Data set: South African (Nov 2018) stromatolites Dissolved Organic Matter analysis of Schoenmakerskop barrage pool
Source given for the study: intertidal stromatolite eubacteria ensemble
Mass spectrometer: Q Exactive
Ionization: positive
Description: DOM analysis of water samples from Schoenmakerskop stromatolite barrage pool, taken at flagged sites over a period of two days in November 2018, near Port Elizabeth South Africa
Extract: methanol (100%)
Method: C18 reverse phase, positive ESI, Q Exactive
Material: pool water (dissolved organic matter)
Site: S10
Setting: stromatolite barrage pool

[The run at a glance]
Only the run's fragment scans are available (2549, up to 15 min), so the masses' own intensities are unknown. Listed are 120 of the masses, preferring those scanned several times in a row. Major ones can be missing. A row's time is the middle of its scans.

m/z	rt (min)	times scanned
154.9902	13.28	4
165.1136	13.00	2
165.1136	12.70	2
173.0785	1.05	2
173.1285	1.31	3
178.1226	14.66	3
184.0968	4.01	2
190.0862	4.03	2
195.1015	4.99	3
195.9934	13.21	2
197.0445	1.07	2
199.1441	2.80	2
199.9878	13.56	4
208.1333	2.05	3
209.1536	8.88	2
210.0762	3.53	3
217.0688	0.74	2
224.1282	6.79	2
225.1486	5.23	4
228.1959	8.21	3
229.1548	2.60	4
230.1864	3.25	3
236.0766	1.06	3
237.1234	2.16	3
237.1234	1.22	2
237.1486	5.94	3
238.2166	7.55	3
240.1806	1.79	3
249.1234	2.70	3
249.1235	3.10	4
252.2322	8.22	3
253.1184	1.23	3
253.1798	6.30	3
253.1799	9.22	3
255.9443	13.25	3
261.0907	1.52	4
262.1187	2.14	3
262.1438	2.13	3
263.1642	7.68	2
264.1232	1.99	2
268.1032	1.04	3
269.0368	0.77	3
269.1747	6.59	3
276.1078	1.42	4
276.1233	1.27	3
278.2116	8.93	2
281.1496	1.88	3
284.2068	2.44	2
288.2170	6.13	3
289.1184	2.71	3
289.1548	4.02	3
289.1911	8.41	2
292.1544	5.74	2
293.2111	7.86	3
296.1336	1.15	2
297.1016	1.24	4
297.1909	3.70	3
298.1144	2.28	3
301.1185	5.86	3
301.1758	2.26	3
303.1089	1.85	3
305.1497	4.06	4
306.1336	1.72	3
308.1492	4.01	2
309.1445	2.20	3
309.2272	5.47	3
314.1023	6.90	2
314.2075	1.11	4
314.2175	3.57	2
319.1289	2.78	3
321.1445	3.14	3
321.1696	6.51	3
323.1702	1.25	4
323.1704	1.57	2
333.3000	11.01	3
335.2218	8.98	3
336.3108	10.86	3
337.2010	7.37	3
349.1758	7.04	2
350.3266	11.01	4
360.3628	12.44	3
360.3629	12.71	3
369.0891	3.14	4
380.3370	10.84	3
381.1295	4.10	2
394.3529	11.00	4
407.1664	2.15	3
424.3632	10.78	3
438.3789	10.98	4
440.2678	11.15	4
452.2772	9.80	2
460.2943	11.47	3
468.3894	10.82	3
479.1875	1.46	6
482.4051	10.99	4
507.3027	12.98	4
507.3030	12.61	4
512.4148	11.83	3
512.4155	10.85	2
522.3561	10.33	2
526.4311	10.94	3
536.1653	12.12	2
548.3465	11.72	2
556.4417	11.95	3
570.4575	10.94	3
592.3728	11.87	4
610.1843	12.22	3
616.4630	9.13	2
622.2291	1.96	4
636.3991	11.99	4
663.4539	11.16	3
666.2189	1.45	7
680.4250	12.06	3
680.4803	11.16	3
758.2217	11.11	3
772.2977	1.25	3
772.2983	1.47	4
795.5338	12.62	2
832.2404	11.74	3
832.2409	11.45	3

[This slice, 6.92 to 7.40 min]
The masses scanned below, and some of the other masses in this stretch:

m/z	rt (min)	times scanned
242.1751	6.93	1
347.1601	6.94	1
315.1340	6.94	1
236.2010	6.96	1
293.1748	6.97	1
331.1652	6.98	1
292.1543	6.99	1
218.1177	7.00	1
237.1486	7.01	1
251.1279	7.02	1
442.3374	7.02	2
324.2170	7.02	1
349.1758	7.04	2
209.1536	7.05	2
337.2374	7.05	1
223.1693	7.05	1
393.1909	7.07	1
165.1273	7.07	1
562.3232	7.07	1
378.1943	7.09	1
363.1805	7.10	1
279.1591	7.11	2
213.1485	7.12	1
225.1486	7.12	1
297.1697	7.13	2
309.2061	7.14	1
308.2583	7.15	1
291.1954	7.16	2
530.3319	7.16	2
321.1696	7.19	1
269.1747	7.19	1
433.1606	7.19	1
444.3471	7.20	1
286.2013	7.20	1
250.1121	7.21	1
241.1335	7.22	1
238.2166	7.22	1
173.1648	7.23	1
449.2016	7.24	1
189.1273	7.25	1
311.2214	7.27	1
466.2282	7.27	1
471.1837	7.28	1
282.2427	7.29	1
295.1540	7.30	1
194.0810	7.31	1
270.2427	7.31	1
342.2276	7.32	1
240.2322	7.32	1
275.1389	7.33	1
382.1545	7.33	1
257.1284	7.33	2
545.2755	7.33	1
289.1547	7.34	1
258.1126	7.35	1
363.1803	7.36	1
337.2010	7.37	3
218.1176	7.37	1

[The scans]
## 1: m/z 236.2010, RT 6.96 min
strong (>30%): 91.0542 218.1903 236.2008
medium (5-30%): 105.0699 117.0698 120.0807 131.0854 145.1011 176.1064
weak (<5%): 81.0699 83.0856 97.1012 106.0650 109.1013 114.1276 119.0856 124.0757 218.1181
Likely formula C15H25NO ([M+H]+, ion C15H26NO+). Likely class: Benzene and substituted derivatives.
Possible structures for C15H25NO [M+H]+ (probability): 2-amino-1-phenylnonan-3-ol, CCCCCCC(O)C(N)Cc1ccccc1 0.23; 2-amino-7-methyl-1-phenyloctan-3-ol, CC(C)CCCC(O)C(N)Cc1ccccc1 0.04; not listed 0.73
Annotated peaks: 91.0542: C7H7+; 97.1012: C7H13+; 105.0699: C8H9+; 117.0698: C9H9+; 120.0807: C8H10N+; 218.1903: C15H24N+ loss of H2O; 236.2008: precursor

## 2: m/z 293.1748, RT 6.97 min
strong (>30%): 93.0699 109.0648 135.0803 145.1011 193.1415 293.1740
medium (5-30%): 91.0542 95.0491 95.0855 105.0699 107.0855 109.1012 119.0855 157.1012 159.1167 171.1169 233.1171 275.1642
The ion is C17H25O4+.
Annotated peaks: 91.0542: C7H7+; 93.0699: C7H9+; 95.0491: C6H7O+; 95.0855: C7H11+; 105.0699: C8H9+; 107.0855: C8H11+; 109.0648: C7H9O+; 109.1012: C8H13+; 119.0855: C9H11+; 135.0803: C9H11O+; 145.1011: C11H13+; 157.1012: C12H13+; 159.1167: C12H15+; 171.1169: C13H15+; 233.1171: C14H17O3+ loss of C3H8O; 275.1642: C17H23O3+ loss of H2O; 293.1740: precursor

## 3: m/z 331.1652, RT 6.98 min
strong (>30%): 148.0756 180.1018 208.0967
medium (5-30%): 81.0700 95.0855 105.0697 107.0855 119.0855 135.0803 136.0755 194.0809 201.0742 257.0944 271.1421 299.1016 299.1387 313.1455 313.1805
The ion is C18H23N2O4+.
Annotated peaks: 81.0700: C6H9+; 95.0855: C7H11+; 105.0697: C8H9+; 107.0855: C8H11+; 119.0855: C9H11+; 135.0803: C9H11O+; 136.0755: C8H10NO+; 148.0756: C9H10NO+; 180.1018: C10H14NO2+; 194.0809: C10H12NO3+; 208.0967: C11H14NO3+; 299.1387: C17H19N2O3+ loss of CH4O

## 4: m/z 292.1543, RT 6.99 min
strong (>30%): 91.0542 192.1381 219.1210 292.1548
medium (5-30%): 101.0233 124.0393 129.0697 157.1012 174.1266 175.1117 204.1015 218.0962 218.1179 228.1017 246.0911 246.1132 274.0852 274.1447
Likely formula C16H21NO4 ([M+H]+, ion C16H22NO4+).
Annotated peaks: 91.0542: C7H7+; 101.0233: C4H5O3+; 124.0393: C6H6NO2+; 129.0697: C10H9+; 157.1012: C12H13+; 175.1117: C12H15O+; 192.1381: C12H18NO+; 204.1015: C12H14NO2+ loss of C4H8O2; 218.1179: C13H16NO2+ loss of C3H6O2; 228.1017: C14H14NO2+; 246.1132: C14H16NO3+ loss of C2H6O; 274.1447: C16H20NO3+ loss of H2O; 292.1548: precursor

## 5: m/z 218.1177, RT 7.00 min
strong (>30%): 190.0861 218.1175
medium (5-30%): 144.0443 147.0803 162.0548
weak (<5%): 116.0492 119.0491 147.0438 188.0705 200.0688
The ion is C13H16NO2+.
Annotated peaks: 144.0443: C9H6NO+ loss of C4H10O; 147.0438: C9H7O2+ loss of C4H9N; 147.0803: C10H11O+ loss of C3H5NO; 162.0548: C9H8NO2+ loss of C4H8; 190.0861: C11H12NO2+ loss of C2H4; 218.1175: precursor

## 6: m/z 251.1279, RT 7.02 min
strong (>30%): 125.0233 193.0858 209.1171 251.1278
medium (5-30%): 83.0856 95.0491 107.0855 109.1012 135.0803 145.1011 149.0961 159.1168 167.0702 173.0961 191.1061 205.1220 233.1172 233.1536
The ion is C14H19O4+.
Annotated peaks: 83.0856: C6H11+; 95.0491: C6H7O+; 107.0855: C8H11+; 109.1012: C8H13+; 125.0233: C6H5O3+; 135.0803: C9H11O+; 145.1011: C11H13+; 149.0961: C10H13O+; 159.1168: C12H15+ loss of C2H4O4; 167.0702: C9H11O3+ loss of C5H8O; 173.0961: C12H13O+ loss of C2H6O3; 191.1061: C12H15O2+ loss of C2H4O2; 193.0858: C11H13O3+ loss of C3H6O; 205.1220: C13H17O2+ loss of CH2O2; 209.1171: C12H17O3+ loss of C2H2O; 233.1172: C14H17O3+ loss of H2O; 251.1278: precursor

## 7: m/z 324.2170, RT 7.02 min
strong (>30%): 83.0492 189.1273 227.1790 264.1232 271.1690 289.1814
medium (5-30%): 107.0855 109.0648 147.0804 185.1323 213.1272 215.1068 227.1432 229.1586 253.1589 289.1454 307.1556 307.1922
Likely formula C18H26O4 ([M+NH4]+, ion C18H30NO4+).
Annotated peaks: 83.0492: C5H7O+; 107.0855: C8H11+; 109.0648: C7H9O+; 147.0804: C10H11O+; 189.1273: C13H17O+; 213.1272: C15H17O+; 227.1432: C16H19O+; 227.1790: C17H23+; 229.1586: C16H21O+; 253.1589: C18H21O+; 271.1690: C18H23O2+ loss of 2 H2O + NH3

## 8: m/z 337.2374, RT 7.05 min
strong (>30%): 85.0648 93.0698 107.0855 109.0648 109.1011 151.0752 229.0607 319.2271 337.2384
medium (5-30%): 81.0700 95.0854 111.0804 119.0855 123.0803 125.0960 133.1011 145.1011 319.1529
The ion is C20H33O4+.
Annotated peaks: 81.0700: C6H9+; 85.0648: C5H9O+; 93.0698: C7H9+; 95.0854: C7H11+; 107.0855: C8H11+; 109.0648: C7H9O+; 109.1011: C8H13+; 111.0804: C7H11O+; 119.0855: C9H11+; 123.0803: C8H11O+; 125.0960: C8H13O+; 133.1011: C10H13+; 145.1011: C11H13+; 151.0752: C9H11O2+; 319.2271: C20H31O3+ loss of H2O; 337.2384: precursor

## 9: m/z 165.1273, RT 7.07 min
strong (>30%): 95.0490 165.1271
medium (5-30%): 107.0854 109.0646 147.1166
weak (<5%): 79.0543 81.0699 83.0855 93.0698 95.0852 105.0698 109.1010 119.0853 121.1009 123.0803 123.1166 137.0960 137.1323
The ion is C11H17O+.
Annotated peaks: 95.0490: C6H7O+ loss of C5H10; 105.0698: C8H9+ loss of C3H8O; 107.0854: C8H11+ loss of C3H6O; 109.0646: C7H9O+ loss of C4H8; 147.1166: C11H15+ loss of H2O; 165.1271: precursor

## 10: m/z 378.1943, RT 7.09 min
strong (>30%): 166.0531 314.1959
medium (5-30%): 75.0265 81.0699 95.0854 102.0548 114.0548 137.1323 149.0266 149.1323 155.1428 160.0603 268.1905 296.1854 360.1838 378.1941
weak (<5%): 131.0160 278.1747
Likely formula C17H31NO6S ([M+H]+, ion C17H32NO6S+). Likely class: Carboxylic acids and derivatives.
Annotated peaks: 75.0265: C3H7S+; 81.0699: C6H9+; 95.0854: C7H11+; 102.0548: C4H8NO2+; 114.0548: C5H8NO2+; 137.1323: C10H17+; 149.0266: C5H9O3S+; 149.1323: C11H17+; 155.1428: C10H19O+; 160.0603: C6H10NO4+; 166.0531: C5H12NO3S+; 268.1905: C15H26NO3+; 278.1747: C16H24NO3+; 296.1854: C16H26NO4+; 314.1959: C16H28NO5+ loss of CH4OS; 360.1838: C17H30NO5S+ loss of H2O; 378.1941: precursor

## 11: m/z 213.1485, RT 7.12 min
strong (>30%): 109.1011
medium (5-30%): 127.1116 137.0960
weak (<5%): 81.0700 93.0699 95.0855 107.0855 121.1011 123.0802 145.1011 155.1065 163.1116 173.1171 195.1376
The ion is C12H21O3+.
Annotated peaks: 95.0855: C7H11+; 109.1011: C8H13+; 127.1116: C8H15O+ loss of C4H6O2; 137.0960: C9H13O+ loss of C3H8O2

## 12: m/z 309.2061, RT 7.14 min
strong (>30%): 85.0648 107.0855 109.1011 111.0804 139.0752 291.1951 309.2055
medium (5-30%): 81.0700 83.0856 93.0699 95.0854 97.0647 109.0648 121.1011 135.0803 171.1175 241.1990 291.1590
The ion is C18H29O4+.
Annotated peaks: 81.0700: C6H9+; 83.0856: C6H11+; 85.0648: C5H9O+; 93.0699: C7H9+; 95.0854: C7H11+; 97.0647: C6H9O+; 107.0855: C8H11+; 109.0648: C7H9O+; 109.1011: C8H13+; 111.0804: C7H11O+; 135.0803: C9H11O+; 139.0752: C8H11O2+; 291.1951: C18H27O3+ loss of H2O; 309.2055: precursor

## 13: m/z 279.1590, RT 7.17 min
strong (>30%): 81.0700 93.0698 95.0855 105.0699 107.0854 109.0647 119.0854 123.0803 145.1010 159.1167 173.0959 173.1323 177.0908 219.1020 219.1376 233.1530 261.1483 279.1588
The ion is C16H23O4+.
Annotated peaks: 81.0700: C6H9+; 93.0698: C7H9+; 95.0855: C7H11+; 105.0699: C8H9+; 107.0854: C8H11+; 109.0647: C7H9O+; 119.0854: C9H11+; 123.0803: C8H11O+; 145.1010: C11H13+; 159.1167: C12H15+; 173.0959: C12H13O+; 173.1323: C13H17+; 177.0908: C11H13O2+; 219.1020: C13H15O3+ loss of C3H8O; 219.1376: C14H19O2+ loss of C2H4O2; 233.1530: C15H21O2+ loss of CH2O2; 261.1483: C16H21O3+ loss of H2O; 279.1588: precursor

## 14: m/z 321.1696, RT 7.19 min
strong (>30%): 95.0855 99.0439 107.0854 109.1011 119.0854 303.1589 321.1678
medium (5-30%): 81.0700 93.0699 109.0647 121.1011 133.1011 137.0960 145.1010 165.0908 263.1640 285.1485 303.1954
The ion is C18H25O5+.
Annotated peaks: 81.0700: C6H9+; 93.0699: C7H9+; 95.0855: C7H11+; 99.0439: C5H7O2+; 107.0854: C8H11+; 109.0647: C7H9O+; 109.1011: C8H13+; 119.0854: C9H11+; 133.1011: C10H13+; 137.0960: C9H13O+; 145.1010: C11H13+; 165.0908: C10H13O2+; 263.1640: C16H23O3+ loss of C2H2O2; 285.1485: C18H21O3+ loss of 2 H2O; 303.1589: C18H23O4+ loss of H2O; 321.1678: precursor

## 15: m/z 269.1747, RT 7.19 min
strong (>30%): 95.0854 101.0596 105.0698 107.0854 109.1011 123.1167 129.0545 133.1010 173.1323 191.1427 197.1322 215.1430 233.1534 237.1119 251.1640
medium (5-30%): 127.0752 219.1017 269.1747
The ion is C15H25O4+.
Annotated peaks: 95.0854: C7H11+; 101.0596: C5H9O2+; 105.0698: C8H9+; 107.0854: C8H11+; 109.1011: C8H13+; 123.1167: C9H15+; 127.0752: C7H11O2+; 129.0545: C6H9O3+; 133.1010: C10H13+; 173.1323: C13H17+; 191.1427: C13H19O+ loss of C2H6O3; 197.1322: C15H17+; 215.1430: C15H19O+ loss of 3 H2O; 233.1534: C15H21O2+ loss of 2 H2O; 251.1640: C15H23O3+ loss of H2O; 269.1747: precursor

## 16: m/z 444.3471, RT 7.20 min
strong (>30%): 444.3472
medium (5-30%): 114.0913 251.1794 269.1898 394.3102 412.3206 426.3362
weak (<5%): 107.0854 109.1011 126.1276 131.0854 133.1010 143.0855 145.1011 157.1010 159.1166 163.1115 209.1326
The ion is C28H46NO3+. Likely class: Steroids and steroid derivatives.
Annotated peaks: 107.0854: C8H11+; 109.1011: C8H13+; 114.0913: C6H12NO+; 126.1276: C8H16N+; 131.0854: C10H11+; 133.1010: C10H13+; 143.0855: C11H11+; 145.1011: C11H13+; 157.1010: C12H13+; 159.1166: C12H15+; 163.1115: C11H15O+; 209.1326: C16H17+; 269.1898: C19H25O+; 394.3102: C27H40NO+; 412.3206: C27H42NO2+ loss of CH4O; 426.3362: C28H44NO2+ loss of H2O; 444.3472: precursor

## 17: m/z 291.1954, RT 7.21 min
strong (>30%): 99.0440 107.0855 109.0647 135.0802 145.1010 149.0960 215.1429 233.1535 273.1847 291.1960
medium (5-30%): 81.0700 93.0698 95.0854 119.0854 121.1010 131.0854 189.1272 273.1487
The ion is C18H27O3+.
Annotated peaks: 81.0700: C6H9+; 93.0698: C7H9+; 95.0854: C7H11+; 99.0440: C5H7O2+; 107.0855: C8H11+; 109.0647: C7H9O+; 119.0854: C9H11+; 131.0854: C10H11+; 135.0802: C9H11O+; 145.1010: C11H13+; 149.0960: C10H13O+; 189.1272: C13H17O+; 215.1429: C15H19O+ loss of C3H8O2; 233.1535: C15H21O2+ loss of C3H6O; 273.1847: C18H25O2+ loss of H2O; 291.1960: precursor

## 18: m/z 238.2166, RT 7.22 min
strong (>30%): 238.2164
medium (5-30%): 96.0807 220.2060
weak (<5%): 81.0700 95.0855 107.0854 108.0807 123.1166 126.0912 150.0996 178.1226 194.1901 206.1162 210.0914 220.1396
The ion is C15H28NO+.
Annotated peaks: 96.0807: C6H10N+; 108.0807: C7H10N+; 194.1901: C13H24N+ loss of C2H4O; 220.2060: C15H26N+ loss of H2O; 238.2164: precursor

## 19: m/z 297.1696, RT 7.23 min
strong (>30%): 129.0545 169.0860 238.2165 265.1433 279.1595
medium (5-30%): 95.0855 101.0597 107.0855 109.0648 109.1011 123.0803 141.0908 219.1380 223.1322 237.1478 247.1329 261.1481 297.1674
The ion is C16H25O5+.
Annotated peaks: 95.0855: C7H11+; 101.0597: C5H9O2+; 107.0855: C8H11+; 109.0648: C7H9O+; 109.1011: C8H13+; 123.0803: C8H11O+; 129.0545: C6H9O3+; 141.0908: C8H13O2+; 169.0860: C9H13O3+; 219.1380: C14H19O2+ loss of C2H6O3; 223.1322: C13H19O3+ loss of C3H6O2; 237.1478: C14H21O3+ loss of C2H4O2; 247.1329: C15H19O3+; 261.1481: C16H21O3+ loss of 2 H2O; 265.1433: C15H21O4+ loss of CH4O; 279.1595: C16H23O4+ loss of H2O; 297.1674: precursor

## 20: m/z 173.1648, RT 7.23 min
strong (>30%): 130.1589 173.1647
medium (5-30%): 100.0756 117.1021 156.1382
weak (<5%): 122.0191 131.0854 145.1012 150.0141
Likely formula C9H20N2O ([M+H]+, ion C9H21N2O+). Likely class: Organic carbonic acids and derivatives.
Possible structures for C9H20N2O [M+H]+ (probability): 1,1-dibutylurea, CCCCN(CCCC)C(N)=O 0.46; not listed 0.54
Annotated peaks: 100.0756: C5H10NO+ loss of C4H11N; 117.1021: C5H13N2O+ loss of C4H8; 130.1589: C8H20N+ loss of HNCO; 156.1382: C9H18NO+ loss of NH3; 173.1647: precursor

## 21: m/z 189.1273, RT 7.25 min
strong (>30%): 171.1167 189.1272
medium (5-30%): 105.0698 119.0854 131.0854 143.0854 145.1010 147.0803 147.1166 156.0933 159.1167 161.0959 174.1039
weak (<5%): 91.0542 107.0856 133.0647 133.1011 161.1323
The ion is C13H17O+. May be an in-source fragment.
Annotated peaks: 91.0542: C7H7+ loss of C6H10O; 105.0698: C8H9+ loss of C5H8O; 107.0856: C8H11+ loss of C5H6O; 119.0854: C9H11+ loss of C4H6O; 131.0854: C10H11+ loss of C3H6O; 133.0647: C9H9O+ loss of C4H8; 133.1011: C10H13+ loss of C3H4O; 143.0854: C11H11+ loss of C2H6O; 145.1010: C11H13+ loss of C2H4O; 147.0803: C10H11O+ loss of C3H6; 147.1166: C11H15+ loss of C2H2O; 156.0933: C12H12+•; 159.1167: C12H15+ loss of CH2O; 161.0959: C11H13O+ loss of C2H4; 161.1323: C12H17+ loss of CO; 171.1167: C13H15+ loss of H2O; 174.1039: C12H14O+•; 189.1272: precursor

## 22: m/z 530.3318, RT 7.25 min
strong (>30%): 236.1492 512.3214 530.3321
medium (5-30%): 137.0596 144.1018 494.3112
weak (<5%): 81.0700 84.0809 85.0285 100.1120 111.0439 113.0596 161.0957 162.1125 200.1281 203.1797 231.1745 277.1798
Tentative composition C27H48NO9+.
Annotated peaks: 137.0596: C8H9O2+; 144.1018: C7H14NO2+; 236.1492: C10H22NO5+; 494.3112: C27H44NO7+ loss of 2 H2O; 512.3214: C27H46NO8+ loss of H2O; 530.3321: precursor

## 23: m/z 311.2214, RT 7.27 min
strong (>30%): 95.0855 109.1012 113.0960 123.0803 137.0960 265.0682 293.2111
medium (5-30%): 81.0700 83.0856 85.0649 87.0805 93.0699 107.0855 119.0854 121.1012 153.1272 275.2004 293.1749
The ion is C18H31O4+.
Annotated peaks: 81.0700: C6H9+; 83.0856: C6H11+; 85.0649: C5H9O+; 87.0805: C5H11O+; 93.0699: C7H9+; 95.0855: C7H11+; 107.0855: C8H11+; 109.1012: C8H13+; 113.0960: C7H13O+; 119.0854: C9H11+; 123.0803: C8H11O+; 137.0960: C9H13O+; 153.1272: C10H17O+; 275.2004: C18H27O2+ loss of 2 H2O; 293.2111: C18H29O3+ loss of H2O

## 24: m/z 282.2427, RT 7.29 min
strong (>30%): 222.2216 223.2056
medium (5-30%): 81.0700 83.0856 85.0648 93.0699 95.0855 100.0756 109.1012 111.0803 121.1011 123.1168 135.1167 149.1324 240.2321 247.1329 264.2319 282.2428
The ion is C17H32NO2+.
Annotated peaks: 81.0700: C6H9+; 83.0856: C6H11+; 85.0648: C5H9O+; 93.0699: C7H9+; 95.0855: C7H11+; 100.0756: C5H10NO+; 109.1012: C8H13+; 111.0803: C7H11O+; 123.1168: C9H15+; 135.1167: C10H15+; 149.1324: C11H17+; 222.2216: C15H28N+ loss of C2H4O2; 223.2056: C15H27O+ loss of C2H5NO; 240.2321: C15H30NO+ loss of C2H2O; 264.2319: C17H30NO+ loss of H2O; 282.2428: precursor

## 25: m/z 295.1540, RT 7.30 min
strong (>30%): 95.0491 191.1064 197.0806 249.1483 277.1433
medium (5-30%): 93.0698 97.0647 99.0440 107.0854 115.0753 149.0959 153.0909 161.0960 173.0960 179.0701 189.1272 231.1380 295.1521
Likely formula C16H22O5 ([M+H]+, ion C16H23O5+).
Possible structures for C16H22O5 [M+H]+ (probability): CC1CCC2C3(CC3)C(=O)OC3OC4(C)CCC1C32OO4 0.10; C=C1C(=O)OC2OC3(C)CCC4C(C)CCC1(C)C24OO3 0.04; CC1=C(C=O)OC2OC3(C)CCC4C(C)CCC1C24OO3 0.04; not listed 0.82
Annotated peaks: 93.0698: C7H9+; 95.0491: C6H7O+; 97.0647: C6H9O+; 99.0440: C5H7O2+; 107.0854: C8H11+; 115.0753: C6H11O2+; 149.0959: C10H13O+; 153.0909: C9H13O2+; 161.0960: C11H13O+; 173.0960: C12H13O+; 179.0701: C10H11O3+; 189.1272: C13H17O+; 191.1064: C12H15O2+; 197.0806: C10H13O4+ loss of C6H10O; 231.1380: C15H19O2+ loss of CH2O2 + H2O; 249.1483: C15H21O3+ loss of CH2O2; 277.1433: C16H21O4+ loss of H2O; 295.1521: precursor

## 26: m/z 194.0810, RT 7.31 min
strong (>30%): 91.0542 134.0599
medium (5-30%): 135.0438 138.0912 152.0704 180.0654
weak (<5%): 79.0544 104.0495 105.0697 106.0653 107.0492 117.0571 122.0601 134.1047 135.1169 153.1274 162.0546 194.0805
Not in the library, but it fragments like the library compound (O=C(O)CCN1Cc2ccccc2C1=O) offset by -12.0000 = -C. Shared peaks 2, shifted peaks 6. That gives C10H11NO3 ([M+H]+). The link is tentative.
Annotated peaks: 79.0544: C6H7+; 91.0542: C7H7+; 104.0495: C7H6N+ loss of C3H6O3; 106.0653: C7H8N+ loss of C3H4O3; 107.0492: C7H7O+ loss of C3H5NO2; 122.0601: C7H8NO+ loss of C3H4O2; 134.0599: C8H8NO+ loss of C2H4O2; 194.0805: precursor

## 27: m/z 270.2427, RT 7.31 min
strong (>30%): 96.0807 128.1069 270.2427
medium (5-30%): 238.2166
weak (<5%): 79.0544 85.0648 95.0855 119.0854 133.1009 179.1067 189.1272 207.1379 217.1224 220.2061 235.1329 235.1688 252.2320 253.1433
The ion is C16H32NO2+.
Annotated peaks: 96.0807: C6H10N+; 128.1069: C7H14NO+; 220.2061: C15H26N+; 238.2166: C15H28NO+ loss of CH4O; 270.2427: precursor

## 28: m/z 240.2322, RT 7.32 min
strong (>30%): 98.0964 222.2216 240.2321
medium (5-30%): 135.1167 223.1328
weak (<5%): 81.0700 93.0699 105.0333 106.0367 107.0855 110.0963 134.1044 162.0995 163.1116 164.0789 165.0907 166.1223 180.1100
Likely formula C15H29NO ([M+H]+, ion C15H30NO+).
Annotated peaks: 98.0964: C6H12N+; 107.0855: C8H11+; 222.2216: C15H28N+ loss of H2O; 240.2321: precursor

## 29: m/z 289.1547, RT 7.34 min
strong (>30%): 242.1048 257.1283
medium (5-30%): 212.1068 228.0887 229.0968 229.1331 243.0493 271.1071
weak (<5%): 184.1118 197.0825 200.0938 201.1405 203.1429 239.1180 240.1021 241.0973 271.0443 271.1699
Likely formula C16H20N2O3 ([M+H]+, ion C16H21N2O3+).
Annotated peaks: 212.1068: C14H14NO+ loss of C2H7NO2; 228.0887: C13H12N2O2+•; 229.0968: C13H13N2O2+ loss of C3H8O; 229.1331: C14H17N2O+ loss of C2H4O2; 240.1021: C15H14NO2+; 242.1048: C14H14N2O2+•; 257.1283: C15H17N2O2+ loss of CH4O

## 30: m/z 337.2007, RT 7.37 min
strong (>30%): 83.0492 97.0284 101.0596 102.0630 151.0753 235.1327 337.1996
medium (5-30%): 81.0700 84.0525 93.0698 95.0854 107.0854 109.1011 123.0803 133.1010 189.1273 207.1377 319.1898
The ion is C19H29O5+.
Annotated peaks: 81.0700: C6H9+; 83.0492: C5H7O+; 93.0698: C7H9+; 95.0854: C7H11+; 97.0284: C5H5O2+; 101.0596: C5H9O2+; 107.0854: C8H11+; 109.1011: C8H13+; 123.0803: C8H11O+; 133.1010: C10H13+; 151.0753: C9H11O2+; 189.1273: C13H17O+; 207.1377: C13H19O2+; 235.1327: C14H19O3+; 319.1898: C19H27O4+ loss of H2O; 337.1996: precursor

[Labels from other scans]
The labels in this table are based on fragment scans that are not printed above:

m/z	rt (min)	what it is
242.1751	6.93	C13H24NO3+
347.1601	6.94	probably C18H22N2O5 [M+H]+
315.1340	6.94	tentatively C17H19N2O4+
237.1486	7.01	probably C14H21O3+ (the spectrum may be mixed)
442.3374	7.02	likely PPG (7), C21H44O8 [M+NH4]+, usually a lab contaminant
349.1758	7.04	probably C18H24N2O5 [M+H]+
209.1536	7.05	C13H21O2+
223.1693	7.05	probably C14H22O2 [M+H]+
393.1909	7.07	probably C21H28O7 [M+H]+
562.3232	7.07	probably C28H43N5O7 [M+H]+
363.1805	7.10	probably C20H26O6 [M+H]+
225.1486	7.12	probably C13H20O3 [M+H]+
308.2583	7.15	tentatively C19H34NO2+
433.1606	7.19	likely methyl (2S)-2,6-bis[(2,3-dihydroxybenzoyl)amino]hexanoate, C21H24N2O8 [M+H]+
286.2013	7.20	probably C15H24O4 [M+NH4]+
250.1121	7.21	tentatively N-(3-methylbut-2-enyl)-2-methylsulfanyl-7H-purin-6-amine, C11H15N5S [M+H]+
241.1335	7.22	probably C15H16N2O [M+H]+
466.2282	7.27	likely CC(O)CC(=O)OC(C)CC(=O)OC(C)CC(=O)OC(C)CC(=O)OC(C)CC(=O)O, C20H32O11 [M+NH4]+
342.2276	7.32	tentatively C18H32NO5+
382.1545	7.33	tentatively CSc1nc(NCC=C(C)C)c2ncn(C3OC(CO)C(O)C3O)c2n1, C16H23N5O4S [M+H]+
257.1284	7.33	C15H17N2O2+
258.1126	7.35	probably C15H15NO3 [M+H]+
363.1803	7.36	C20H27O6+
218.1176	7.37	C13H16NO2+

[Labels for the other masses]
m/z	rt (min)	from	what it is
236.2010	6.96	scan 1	probably C15H25NO [M+H]+
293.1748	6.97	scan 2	C17H25O4+
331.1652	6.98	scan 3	C18H23N2O4+
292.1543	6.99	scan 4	probably C16H21NO4 [M+H]+
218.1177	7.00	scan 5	C13H16NO2+
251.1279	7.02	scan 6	C14H19O4+
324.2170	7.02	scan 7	probably C18H26O4 [M+NH4]+
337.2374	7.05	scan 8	C20H33O4+
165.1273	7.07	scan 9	C11H17O+
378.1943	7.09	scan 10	probably C17H31NO6S [M+H]+
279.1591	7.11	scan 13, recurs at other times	C16H23O4+ (perhaps background, or a peak's tail)
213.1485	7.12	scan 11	C12H21O3+
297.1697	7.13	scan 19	C16H25O5+
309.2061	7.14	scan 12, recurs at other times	C18H29O4+ (perhaps background, or a peak's tail)
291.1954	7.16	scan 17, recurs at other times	C18H27O3+ (perhaps background, or a peak's tail)
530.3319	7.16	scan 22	tentatively C27H48NO9+
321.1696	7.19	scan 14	C18H25O5+
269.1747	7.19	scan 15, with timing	probably [M+H]+ of the molecule that gives 286.2013 (C15H24O4)
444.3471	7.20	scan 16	C28H46NO3+
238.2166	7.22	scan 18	C15H28NO+
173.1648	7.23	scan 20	probably C9H20N2O [M+H]+
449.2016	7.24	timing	probably [M+H]+ of the molecule that gives 466.2282 (C20H32O11)
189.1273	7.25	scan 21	C13H17O+
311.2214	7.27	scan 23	C18H31O4+
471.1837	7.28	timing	probably [M+Na]+ of the molecule that gives 466.2282 (C20H32O11)
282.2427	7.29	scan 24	C17H32NO2+
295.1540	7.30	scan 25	probably C16H22O5 [M+H]+
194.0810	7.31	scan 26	probably C10H11NO3 [M+H]+
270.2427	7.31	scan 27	C16H32NO2+
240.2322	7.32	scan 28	probably C15H29NO [M+H]+
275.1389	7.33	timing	probably [M+NH4]+ of the molecule that gives 258.1126 (C15H15NO3)
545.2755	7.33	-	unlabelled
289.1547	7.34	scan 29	probably C16H20N2O3 [M+H]+
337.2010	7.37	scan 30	C19H29O5+

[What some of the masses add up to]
- At 7.20 min, 2 masses probably come from one molecule, C15H24O4: 286.2013 [M+NH4]+ and 269.1747 [M+H]+.
- At 7.27 min, 3 masses probably come from one molecule, likely CC(O)CC(=O)OC(C)CC(=O)OC(C)CC(=O)OC(C)CC(=O)OC(C)CC(=O)O (C20H32O11): 466.2282 [M+NH4]+, 449.2016 [M+H]+ and 471.1837 [M+Na]+.
- At 7.35 min, 2 masses probably come from one molecule, C15H15NO3: 258.1126 [M+H]+ and 275.1389 [M+NH4]+.